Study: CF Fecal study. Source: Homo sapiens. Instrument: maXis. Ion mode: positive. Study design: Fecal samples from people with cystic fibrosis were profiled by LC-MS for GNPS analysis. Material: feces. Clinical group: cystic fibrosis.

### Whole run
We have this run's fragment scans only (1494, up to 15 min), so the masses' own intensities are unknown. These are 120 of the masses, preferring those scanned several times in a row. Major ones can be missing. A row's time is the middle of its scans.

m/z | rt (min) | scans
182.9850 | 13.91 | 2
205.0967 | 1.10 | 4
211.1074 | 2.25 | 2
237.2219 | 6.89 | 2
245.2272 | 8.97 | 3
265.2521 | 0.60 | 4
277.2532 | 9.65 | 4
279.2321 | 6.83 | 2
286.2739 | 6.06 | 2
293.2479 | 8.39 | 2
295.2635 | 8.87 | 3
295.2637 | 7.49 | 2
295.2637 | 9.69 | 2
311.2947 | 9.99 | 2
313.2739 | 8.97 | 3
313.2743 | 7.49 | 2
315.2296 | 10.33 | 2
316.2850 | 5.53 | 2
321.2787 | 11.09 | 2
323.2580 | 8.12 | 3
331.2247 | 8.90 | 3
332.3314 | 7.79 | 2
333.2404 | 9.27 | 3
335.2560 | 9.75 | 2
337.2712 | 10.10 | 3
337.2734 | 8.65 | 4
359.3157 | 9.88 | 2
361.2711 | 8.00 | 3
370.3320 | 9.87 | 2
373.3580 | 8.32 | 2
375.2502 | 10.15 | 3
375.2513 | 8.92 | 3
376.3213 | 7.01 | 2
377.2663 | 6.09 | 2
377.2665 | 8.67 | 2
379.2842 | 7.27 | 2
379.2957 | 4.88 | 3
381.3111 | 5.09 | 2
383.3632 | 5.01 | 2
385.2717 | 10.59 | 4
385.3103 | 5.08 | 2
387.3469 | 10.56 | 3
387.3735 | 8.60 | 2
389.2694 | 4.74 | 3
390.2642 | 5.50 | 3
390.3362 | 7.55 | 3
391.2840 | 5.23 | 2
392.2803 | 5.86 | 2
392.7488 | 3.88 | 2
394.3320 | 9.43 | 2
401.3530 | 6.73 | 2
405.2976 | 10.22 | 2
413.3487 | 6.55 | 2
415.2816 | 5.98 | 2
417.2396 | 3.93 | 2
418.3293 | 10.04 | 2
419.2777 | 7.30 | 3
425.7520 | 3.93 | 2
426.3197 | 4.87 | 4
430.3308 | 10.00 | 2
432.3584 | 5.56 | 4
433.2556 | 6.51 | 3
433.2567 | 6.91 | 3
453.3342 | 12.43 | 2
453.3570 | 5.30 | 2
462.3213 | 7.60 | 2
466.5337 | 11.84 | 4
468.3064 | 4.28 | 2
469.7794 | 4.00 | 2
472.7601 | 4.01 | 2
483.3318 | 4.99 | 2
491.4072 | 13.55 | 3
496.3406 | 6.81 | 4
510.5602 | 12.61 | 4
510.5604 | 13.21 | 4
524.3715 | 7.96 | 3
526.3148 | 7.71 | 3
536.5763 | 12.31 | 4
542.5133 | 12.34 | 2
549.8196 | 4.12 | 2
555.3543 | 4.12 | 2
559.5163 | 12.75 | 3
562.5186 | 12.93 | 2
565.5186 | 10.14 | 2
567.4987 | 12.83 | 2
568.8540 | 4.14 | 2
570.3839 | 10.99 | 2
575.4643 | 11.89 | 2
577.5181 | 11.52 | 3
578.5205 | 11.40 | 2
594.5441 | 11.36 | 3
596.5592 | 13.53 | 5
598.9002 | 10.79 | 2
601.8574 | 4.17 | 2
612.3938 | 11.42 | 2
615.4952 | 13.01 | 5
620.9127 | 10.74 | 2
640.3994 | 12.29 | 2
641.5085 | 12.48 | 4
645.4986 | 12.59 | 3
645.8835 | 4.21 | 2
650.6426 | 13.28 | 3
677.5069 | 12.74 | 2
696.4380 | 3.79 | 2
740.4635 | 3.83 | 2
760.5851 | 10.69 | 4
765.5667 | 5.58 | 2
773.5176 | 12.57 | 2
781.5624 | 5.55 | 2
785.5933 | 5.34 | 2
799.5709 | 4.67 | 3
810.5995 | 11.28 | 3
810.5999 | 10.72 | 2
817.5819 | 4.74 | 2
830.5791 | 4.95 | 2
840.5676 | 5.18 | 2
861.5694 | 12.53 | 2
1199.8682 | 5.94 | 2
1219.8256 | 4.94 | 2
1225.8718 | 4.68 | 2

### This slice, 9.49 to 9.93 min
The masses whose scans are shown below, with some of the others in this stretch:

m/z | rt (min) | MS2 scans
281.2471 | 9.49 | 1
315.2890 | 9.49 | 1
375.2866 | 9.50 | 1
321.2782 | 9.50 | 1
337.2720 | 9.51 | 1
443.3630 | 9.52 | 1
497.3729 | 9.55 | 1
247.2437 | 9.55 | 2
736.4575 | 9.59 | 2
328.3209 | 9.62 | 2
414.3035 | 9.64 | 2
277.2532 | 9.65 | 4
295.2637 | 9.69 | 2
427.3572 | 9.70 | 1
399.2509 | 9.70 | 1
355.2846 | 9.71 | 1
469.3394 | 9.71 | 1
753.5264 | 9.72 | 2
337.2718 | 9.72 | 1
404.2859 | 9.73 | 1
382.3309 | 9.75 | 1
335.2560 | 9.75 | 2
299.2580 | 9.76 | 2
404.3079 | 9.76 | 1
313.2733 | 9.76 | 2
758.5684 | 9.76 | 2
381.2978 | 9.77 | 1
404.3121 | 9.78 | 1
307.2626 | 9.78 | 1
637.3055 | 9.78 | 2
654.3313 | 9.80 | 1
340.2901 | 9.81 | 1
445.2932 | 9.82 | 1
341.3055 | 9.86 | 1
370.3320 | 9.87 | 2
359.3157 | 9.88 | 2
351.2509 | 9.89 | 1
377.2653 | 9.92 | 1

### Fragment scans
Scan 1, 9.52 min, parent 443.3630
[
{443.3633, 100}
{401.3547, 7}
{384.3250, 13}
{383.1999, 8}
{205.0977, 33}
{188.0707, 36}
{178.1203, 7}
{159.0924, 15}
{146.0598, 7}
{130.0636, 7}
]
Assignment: Tentative composition C28H47N2O2+.
Annotated peaks: m/z 146.0598 C9H8NO+; m/z 159.0924 C10H11N2+; m/z 188.0707 C11H10NO2+; m/z 205.0977 C11H13N2O2+; m/z 384.3250 C26H42NO+; m/z 401.3547 C26H45N2O+; m/z 443.3633 C28H47N2O2+ precursor

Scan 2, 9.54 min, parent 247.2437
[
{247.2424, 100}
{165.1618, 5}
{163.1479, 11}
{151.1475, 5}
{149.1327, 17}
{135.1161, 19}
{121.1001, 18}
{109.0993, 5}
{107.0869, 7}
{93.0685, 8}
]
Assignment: The ion is C18H31+.
Annotated peaks: m/z 121.1001 C9H13+; m/z 135.1161 C10H15+; m/z 149.1327 C11H17+; m/z 151.1475 C11H19+; m/z 163.1479 C12H19+; m/z 247.2424 C18H31+ precursor

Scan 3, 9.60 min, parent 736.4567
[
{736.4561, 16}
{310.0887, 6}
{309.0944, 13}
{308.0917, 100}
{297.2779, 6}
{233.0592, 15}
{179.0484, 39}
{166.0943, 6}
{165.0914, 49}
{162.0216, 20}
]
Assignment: Likely formula C39H65N3O8S ([M+H]+, ion C39H66N3O8S+).
Annotated peaks: m/z 162.0216 C5H8NO3S+; m/z 165.0914 C10H13O2+; m/z 297.2779 C19H37O2+; m/z 310.0887 C18H16NO2S+; m/z 736.4561 C39H66N3O8S+ precursor

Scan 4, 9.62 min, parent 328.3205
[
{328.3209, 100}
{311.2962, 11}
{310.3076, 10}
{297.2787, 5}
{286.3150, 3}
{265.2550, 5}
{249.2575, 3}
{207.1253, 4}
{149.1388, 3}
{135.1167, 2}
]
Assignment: The ion is C20H42NO2+.
Annotated peaks: m/z 135.1167 C10H15+; m/z 249.2575 C18H33+; m/z 297.2787 C19H37O2+; m/z 311.2962 C20H39O2+; m/z 328.3209 C20H42NO2+ precursor

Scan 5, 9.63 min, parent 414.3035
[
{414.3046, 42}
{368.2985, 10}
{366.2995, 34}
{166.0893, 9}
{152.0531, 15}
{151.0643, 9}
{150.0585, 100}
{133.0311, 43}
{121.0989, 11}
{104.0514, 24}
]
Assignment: C23H43NO3S, [M+H]+: FA 18:1 amide of methionine or an isomer (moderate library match).
Annotated peaks: m/z 133.0311 C5H9O2S+; m/z 150.0585 C5H12NO2S+; m/z 152.0531 C8H10NS+; m/z 366.2995 C22H40NO3+; m/z 414.3046 C23H44NO3S+ precursor

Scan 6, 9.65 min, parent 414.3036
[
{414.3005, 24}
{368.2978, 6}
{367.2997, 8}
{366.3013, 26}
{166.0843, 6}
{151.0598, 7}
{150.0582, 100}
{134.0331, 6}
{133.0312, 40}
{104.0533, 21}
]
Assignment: A weak lead: FA 18:1 amide of methionine, C23H43NO3S, [M+H]+.
Annotated peaks: m/z 104.0533 C4H10NS+; m/z 133.0312 C5H9O2S+; m/z 150.0582 C5H12NO2S+; m/z 366.3013 C22H40NO3+; m/z 368.2978 C22H42NOS+; m/z 414.3005 C23H44NO3S+ precursor

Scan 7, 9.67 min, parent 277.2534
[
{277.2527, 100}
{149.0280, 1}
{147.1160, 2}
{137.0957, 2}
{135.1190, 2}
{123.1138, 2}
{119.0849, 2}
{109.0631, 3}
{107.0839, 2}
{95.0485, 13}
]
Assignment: Likely formula C19H32O ([M+H]+, ion C19H33O+).
Annotated peaks: m/z 95.0485 C6H7O+; m/z 119.0849 C9H11+; m/z 137.0957 C9H13O+; m/z 147.1160 C11H15+; m/z 277.2527 C19H33O+ precursor
Possible structures for C19H32O [M+H]+ (probability): 3-tridecylphenol, CCCCCCCCCCCCCc1cccc(O)c1: 0.24; 2-[(E)-pentadec-1-enyl]furan, CCCCCCCCCCCCCC=Cc1ccco1: 0.07; other: 0.69

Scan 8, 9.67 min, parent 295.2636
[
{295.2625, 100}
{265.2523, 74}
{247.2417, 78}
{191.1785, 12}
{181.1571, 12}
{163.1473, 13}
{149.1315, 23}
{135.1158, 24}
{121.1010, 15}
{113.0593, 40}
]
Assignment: Level 3: related to FA 18:1, with +C (+12.0000 Da). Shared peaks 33, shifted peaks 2. So [M+H]+ of C19H34O2. The scaffold is a hypothesis.
Annotated peaks: m/z 113.0593 C6H9O2+; m/z 121.1010 C9H13+; m/z 135.1158 C10H15+; m/z 149.1315 C11H17+; m/z 163.1473 C12H19+; m/z 191.1785 C14H23+; m/z 247.2417 C18H31+; m/z 265.2523 C18H33O+; m/z 295.2625 C19H35O2+ precursor

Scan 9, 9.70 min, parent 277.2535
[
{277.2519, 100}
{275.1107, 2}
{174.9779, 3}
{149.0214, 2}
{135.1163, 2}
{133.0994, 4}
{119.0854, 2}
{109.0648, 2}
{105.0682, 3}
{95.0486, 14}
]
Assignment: Tentative composition C19H33O+.
Annotated peaks: m/z 95.0486 C6H7O+; m/z 109.0648 C7H9O+; m/z 119.0854 C9H11+; m/z 135.1163 C10H15+; m/z 277.2519 C19H33O+ precursor

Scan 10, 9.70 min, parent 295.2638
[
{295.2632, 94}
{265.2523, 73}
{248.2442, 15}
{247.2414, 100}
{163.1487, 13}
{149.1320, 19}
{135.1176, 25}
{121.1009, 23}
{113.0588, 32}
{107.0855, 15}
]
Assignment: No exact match. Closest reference: FA 18:1 ([M+H]+ 283.2632), shifted by +12.0000 (+C). (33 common, 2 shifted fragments) Likely C19H34O2, observed as [M+H]+. The link is tentative.
Annotated peaks: m/z 107.0855 C8H11+; m/z 113.0588 C6H9O2+; m/z 121.1009 C9H13+; m/z 135.1176 C10H15+; m/z 149.1320 C11H17+; m/z 163.1487 C12H19+; m/z 247.2414 C18H31+; m/z 265.2523 C18H33O+; m/z 295.2632 C19H35O2+ precursor

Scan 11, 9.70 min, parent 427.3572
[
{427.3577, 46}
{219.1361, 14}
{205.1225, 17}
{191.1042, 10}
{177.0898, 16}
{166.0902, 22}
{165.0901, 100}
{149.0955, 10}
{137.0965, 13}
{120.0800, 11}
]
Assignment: Ranked ion formulas (unconfirmed): C29H47O2+ 0.70. Assuming C29H47O2+: fragment formulas: 219.1361 C14H19O2+, 205.1225 C13H17O2+, 177.0898 C11H13O2+, 165.0901 C10H13O2+, 149.0955 C10H13O+, 137.0965 C9H13O+. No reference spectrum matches.

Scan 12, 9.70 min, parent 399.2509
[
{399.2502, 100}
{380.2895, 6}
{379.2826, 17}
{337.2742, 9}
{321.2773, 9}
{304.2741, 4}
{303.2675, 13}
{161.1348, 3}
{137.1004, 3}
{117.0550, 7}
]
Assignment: Tentative composition C23H36NaO4+. Another ion of the same compound would help confirm this.

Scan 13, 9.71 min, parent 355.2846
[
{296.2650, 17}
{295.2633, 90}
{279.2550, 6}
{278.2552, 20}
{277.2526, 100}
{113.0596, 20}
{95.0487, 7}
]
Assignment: Likely formula C21H38O4 ([M+H]+, ion C21H39O4+).
Annotated peaks: m/z 95.0487 C6H7O+; m/z 113.0596 C6H9O2+; m/z 277.2526 C19H33O+; m/z 295.2633 C19H35O2+
Possible structures for C21H38O4 [M+H]+ (probability): Persenone B, CCCCCCCCCCCCCC=CC(=O)CC(O)COC(C)=O: 0.45; C=CCCCCCCCC(O)C1CC(OC(C)=O)C(CCCCC)O1: 0.03; other: 0.52

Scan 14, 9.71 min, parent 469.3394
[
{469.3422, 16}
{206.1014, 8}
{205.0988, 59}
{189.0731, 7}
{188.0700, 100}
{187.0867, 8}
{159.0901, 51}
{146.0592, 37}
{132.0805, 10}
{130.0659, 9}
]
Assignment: FA 18:1 amide of tryptophan, C29H44N2O3, [M+H]+ (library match). Double-bond position and branching are not determined.
Annotated peaks: m/z 130.0659 C9H8N+; m/z 132.0805 C9H10N+; m/z 146.0592 C9H8NO+; m/z 187.0867 C11H11N2O+; m/z 188.0700 C11H10NO2+

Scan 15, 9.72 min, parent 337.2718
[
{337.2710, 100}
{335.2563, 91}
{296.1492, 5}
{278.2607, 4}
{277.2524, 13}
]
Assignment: Tentative composition C21H37O3+. A better scan would help confirm this.

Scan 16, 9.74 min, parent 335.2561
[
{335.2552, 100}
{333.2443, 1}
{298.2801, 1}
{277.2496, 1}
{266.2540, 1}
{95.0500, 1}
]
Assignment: Tentative composition C19H36NaO3+. Another ion of the same compound would help confirm this.

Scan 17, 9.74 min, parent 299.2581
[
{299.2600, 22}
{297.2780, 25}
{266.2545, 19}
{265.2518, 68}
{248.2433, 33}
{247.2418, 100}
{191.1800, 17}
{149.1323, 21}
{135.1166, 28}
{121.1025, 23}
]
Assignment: Likely formula C18H34O3 ([M+H]+, ion C18H35O3+).

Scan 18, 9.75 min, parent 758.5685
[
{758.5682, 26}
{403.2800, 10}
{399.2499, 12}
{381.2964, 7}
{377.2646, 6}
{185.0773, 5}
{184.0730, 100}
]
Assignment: Level 3: PC 34:2 | C42H80NO8P | [M+H]+. Sum composition; the individual chains are not resolved.
Annotated peaks: m/z 184.0730 C5H15NO4P+; m/z 758.5682 C42H81NO8P+ precursor

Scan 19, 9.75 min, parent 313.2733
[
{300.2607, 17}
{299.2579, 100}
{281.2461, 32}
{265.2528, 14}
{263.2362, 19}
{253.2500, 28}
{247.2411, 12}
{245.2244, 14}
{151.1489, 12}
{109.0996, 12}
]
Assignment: Likely formula C19H36O3 ([M+H]+, ion C19H37O3+).
Annotated peaks: m/z 151.1489 C11H19+; m/z 245.2244 C18H29+; m/z 247.2411 C18H31+; m/z 263.2362 C18H31O+; m/z 265.2528 C18H33O+; m/z 281.2461 C18H33O2+; m/z 299.2579 C18H35O3+
Possible structures for C19H36O3 [M+H]+ (probability): Methyl 10-oxooctadecanoate, CCCCCCCCC(=O)CCCCCCCCC(=O)OC: 0.44; other: 0.56

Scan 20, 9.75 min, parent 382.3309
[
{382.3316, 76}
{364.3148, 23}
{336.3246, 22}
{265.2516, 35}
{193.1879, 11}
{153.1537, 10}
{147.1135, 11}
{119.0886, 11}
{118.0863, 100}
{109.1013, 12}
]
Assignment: A weak lead: FA 18:1 amide of valine, C23H43NO3, [M+H]+. A better scan would help confirm this.
Annotated peaks: m/z 109.1013 C8H13+; m/z 118.0863 C5H12NO2+; m/z 265.2516 C18H33O+; m/z 336.3246 C22H42NO+; m/z 382.3316 C23H44NO3+ precursor

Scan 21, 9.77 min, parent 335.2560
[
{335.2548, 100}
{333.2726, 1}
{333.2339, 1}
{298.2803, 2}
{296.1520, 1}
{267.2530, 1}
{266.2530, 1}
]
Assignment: Elutes with scan 19, and together they fit one molecule, C19H36O3, as [M+H]+ there and [M+Na]+ here. So this ion is probably C19H36NaO3+.

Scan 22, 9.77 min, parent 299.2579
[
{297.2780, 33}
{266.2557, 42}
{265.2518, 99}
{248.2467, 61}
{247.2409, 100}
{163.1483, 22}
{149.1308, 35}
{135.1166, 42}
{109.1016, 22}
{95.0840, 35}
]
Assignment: Likely formula C18H34O3 ([M+H]+, ion C18H35O3+).

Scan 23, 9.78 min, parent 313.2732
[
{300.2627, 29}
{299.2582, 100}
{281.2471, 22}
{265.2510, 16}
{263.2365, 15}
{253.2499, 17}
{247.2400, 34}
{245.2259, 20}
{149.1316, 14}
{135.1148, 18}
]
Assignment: Likely formula C19H36O3 ([M+H]+, ion C19H37O3+).
Annotated peaks: m/z 149.1316 C11H17+; m/z 245.2259 C18H29+; m/z 247.2400 C18H31+; m/z 263.2365 C18H31O+; m/z 265.2510 C18H33O+; m/z 281.2471 C18H33O2+; m/z 299.2582 C18H35O3+

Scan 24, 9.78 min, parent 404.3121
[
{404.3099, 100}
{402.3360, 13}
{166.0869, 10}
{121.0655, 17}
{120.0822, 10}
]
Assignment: Appears at about the same time as scan 20, and together they fit one molecule, C23H43NO3, as [M+H]+ there and [M+Na]+ here. A weak lead: FA 18:1 amide of norvaline, C23H43NO3, [M+Na]+. Another ion of the same compound would help confirm this.
Annotated peaks: m/z 121.0655 C8H9O+; m/z 166.0869 C9H12NO2+; m/z 404.3099 C23H43NNaO3+ precursor

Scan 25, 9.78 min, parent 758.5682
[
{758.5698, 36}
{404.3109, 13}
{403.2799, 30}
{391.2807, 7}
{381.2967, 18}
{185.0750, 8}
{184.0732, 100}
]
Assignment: phosphatidylcholine; PC 34:2; C42H80NO8P; [M+H]+.
Annotated peaks: m/z 184.0732 C5H15NO4P+; m/z 381.2967 C23H41O4+; m/z 758.5698 C42H81NO8P+ precursor

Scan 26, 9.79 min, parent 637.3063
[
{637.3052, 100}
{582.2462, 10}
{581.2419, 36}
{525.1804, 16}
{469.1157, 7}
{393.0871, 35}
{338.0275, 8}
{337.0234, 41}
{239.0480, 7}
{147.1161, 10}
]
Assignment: Tentative composition C33H51O8P2+.
Annotated peaks: m/z 147.1161 C11H15+; m/z 393.0871 C15H23O8P2+; m/z 469.1157 C21H27O8P2+; m/z 525.1804 C25H35O8P2+; m/z 581.2419 C29H43O8P2+; m/z 637.3052 C33H51O8P2+ precursor

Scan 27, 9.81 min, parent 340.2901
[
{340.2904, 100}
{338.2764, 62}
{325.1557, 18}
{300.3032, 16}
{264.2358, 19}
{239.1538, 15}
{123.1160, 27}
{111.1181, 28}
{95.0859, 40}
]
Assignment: Low-mass fragments fit 123.1160 C9H15+, 95.0859 C7H11+. No confident formula. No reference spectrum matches.

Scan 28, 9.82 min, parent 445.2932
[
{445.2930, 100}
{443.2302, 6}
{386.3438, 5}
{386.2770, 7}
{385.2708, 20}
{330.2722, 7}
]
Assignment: Tentative composition C25H42NaO5+.

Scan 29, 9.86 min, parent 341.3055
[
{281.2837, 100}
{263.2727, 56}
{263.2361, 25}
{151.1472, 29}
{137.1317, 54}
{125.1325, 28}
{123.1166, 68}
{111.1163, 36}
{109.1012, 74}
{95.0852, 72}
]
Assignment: The ion is C21H41O3+.
Annotated peaks: m/z 95.0852 C7H11+; m/z 109.1012 C8H13+; m/z 111.1163 C8H15+; m/z 123.1166 C9H15+; m/z 125.1325 C9H17+; m/z 137.1317 C10H17+; m/z 151.1472 C11H19+; m/z 263.2361 C18H31O+; m/z 263.2727 C19H35+; m/z 281.2837 C19H37O+

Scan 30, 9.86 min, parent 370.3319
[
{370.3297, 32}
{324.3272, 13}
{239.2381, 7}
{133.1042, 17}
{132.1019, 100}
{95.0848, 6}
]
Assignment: Tentatively Leu-C16:0, CCCCCCCCCCCCCCCC(=O)NC(CC(C)C)C(=O)O or a related isomer (C22H43NO3, [M+H]+).
Annotated peaks: m/z 95.0848 C7H11+; m/z 132.1019 C6H14NO2+; m/z 239.2381 C16H31O+; m/z 324.3272 C21H42NO+; m/z 370.3297 C22H44NO3+ precursor
Possible structures for C22H43NO3 [M+H]+ (probability): Leu-C16:0, CCCCCCCCCCCCCCCC(=O)NC(CC(C)C)C(=O)O: 0.36; N-Palmitoyl isoleucine, CCCCCCCCCCCCCCCC(=O)NC(C(=O)O)C(C)CC: 0.07; other: 0.57

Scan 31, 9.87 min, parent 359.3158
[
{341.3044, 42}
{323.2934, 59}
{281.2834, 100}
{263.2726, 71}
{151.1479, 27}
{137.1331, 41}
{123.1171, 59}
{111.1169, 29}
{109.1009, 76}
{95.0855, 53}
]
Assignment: Likely formula C21H42O4 ([M+H]+, ion C21H43O4+).
Annotated peaks: m/z 95.0855 C7H11+; m/z 109.1009 C8H13+; m/z 111.1169 C8H15+; m/z 123.1171 C9H15+; m/z 137.1331 C10H17+; m/z 151.1479 C11H19+; m/z 263.2726 C19H35+; m/z 281.2834 C19H37O+; m/z 323.2934 C21H39O2+; m/z 341.3044 C21H41O3+
Possible structures for C21H42O4 [M+H]+ (probability): CCCCCCCCCCCCCCCC(O)CC(O)COC(C)=O (in silico): 0.14; 1,3-dihydroxynonadecan-2-yl acetate, CCCCCCCCCCCCCCCCC(O)C(CO)OC(C)=O: 0.06; CCCCCCCCCCCCCCCC(O)CC(CO)OC(C)=O (in silico): 0.03; other: 0.77

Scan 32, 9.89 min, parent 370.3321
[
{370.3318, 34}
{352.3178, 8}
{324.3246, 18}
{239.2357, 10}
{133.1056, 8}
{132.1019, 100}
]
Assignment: C22H43NO3, [M+H]+: Leu-C16:0 or an isomer (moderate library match). CCCCCCCCCCCCCCCC(=O)NC(CC(C)C)C(=O)O Branching and double-bond position are not determined by this spectrum.
Annotated peaks: m/z 132.1019 C6H14NO2+; m/z 324.3246 C21H42NO+; m/z 370.3318 C22H44NO3+ precursor

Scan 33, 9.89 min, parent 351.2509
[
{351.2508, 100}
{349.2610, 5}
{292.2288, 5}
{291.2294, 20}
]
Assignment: Tentative composition C19H36NaO4+.
Annotated peaks: m/z 291.2294 C17H32NaO2+; m/z 351.2508 C19H36NaO4+ precursor

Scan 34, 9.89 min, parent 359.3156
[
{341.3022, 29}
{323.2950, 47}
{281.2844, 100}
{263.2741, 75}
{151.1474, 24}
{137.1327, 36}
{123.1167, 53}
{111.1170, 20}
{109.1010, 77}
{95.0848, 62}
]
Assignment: Likely formula C21H42O4 ([M+H]+, ion C21H43O4+).
Annotated peaks: m/z 95.0848 C7H11+; m/z 109.1010 C8H13+; m/z 111.1170 C8H15+; m/z 123.1167 C9H15+; m/z 137.1327 C10H17+; m/z 151.1474 C11H19+; m/z 263.2741 C19H35+; m/z 281.2844 C19H37O+; m/z 323.2950 C21H39O2+; m/z 341.3022 C21H41O3+
Possible structures for C21H42O4 [M+H]+ (probability): CCCCCCCCCCCCCCCC(O)CC(O)COC(C)=O (in silico): 0.14; 1,3-dihydroxynonadecan-2-yl acetate, CCCCCCCCCCCCCCCCC(O)C(CO)OC(C)=O: 0.06; CCCCCCCCCCCCCCCC(O)CC(CO)OC(C)=O (in silico): 0.03; other: 0.77

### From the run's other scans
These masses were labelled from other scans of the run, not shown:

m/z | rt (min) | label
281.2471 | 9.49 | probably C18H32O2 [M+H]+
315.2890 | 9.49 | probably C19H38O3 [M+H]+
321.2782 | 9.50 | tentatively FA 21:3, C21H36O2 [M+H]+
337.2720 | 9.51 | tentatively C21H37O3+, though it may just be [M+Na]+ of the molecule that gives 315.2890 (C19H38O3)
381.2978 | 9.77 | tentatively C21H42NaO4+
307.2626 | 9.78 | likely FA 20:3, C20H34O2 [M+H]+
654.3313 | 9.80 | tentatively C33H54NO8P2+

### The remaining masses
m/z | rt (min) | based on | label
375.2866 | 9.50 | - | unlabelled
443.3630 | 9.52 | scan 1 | tentatively C28H47N2O2+
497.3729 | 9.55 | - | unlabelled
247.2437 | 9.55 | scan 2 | C18H31+
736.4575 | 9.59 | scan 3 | probably C39H65N3O8S [M+H]+
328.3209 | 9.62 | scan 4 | C20H42NO2+
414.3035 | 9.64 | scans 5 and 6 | tentatively FA 18:1 amide of methionine or an isomer, C23H43NO3S [M+H]+
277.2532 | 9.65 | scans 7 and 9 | probably C19H32O [M+H]+
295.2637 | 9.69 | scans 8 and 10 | probably C19H34O2 [M+H]+
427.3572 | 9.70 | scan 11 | unlabelled
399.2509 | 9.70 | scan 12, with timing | tentatively C23H36NaO4+, though it may just be [M+2Na-H]+ of the molecule that gives 355.2846 (C21H38O4)
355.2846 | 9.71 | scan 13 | probably C21H38O4 [M+H]+
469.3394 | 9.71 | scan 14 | putatively FA 18:1 amide of tryptophan, C29H44N2O3 [M+H]+
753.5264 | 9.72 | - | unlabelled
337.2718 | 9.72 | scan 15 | tentatively C21H37O3+
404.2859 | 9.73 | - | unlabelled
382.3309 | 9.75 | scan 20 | tentatively FA 18:1 amide of valine, C23H43NO3 [M+H]+
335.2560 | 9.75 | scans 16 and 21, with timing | probably [M+Na]+ of the molecule that gives 313.2733 (C19H36O3)
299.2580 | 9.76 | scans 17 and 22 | probably C18H34O3 [M+H]+
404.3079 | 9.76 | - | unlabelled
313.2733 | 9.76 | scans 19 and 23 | probably C19H36O3 [M+H]+
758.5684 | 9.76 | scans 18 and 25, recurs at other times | PC 34:2, C42H80NO8P [M+H]+ (perhaps background, or a peak's tail)
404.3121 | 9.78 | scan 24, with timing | probably [M+Na]+ of the molecule that gives 382.3309 (tentatively FA 18:1 amide of valine)
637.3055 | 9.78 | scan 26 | tentatively C33H51O8P2+
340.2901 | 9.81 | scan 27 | unlabelled
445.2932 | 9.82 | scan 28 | tentatively C25H42NaO5+
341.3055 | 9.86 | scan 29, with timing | probably [M+H-H2O]+ of the molecule that gives 359.3157 (C21H42O4)
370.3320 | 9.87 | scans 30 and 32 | tentatively Leu-C16:0 or an isomer, C22H43NO3 [M+H]+
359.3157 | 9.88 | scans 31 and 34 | probably C21H42O4 [M+H]+
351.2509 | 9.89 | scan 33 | tentatively C19H36NaO4+
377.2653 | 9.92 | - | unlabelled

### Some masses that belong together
- At 9.75 min, 2 masses probably come from one molecule, tentatively FA 18:1 amide of valine (C23H43NO3): 382.3309 [M+H]+ and 404.3121 [M+Na]+.
- At 9.76 min, 2 masses probably come from one molecule, C19H36O3: 313.2733 [M+H]+ and 335.2560 [M+Na]+.
- At 9.88 min, 2 masses probably come from one molecule, C21H42O4: 359.3157 [M+H]+ and 341.3055 [M+H-H2O]+.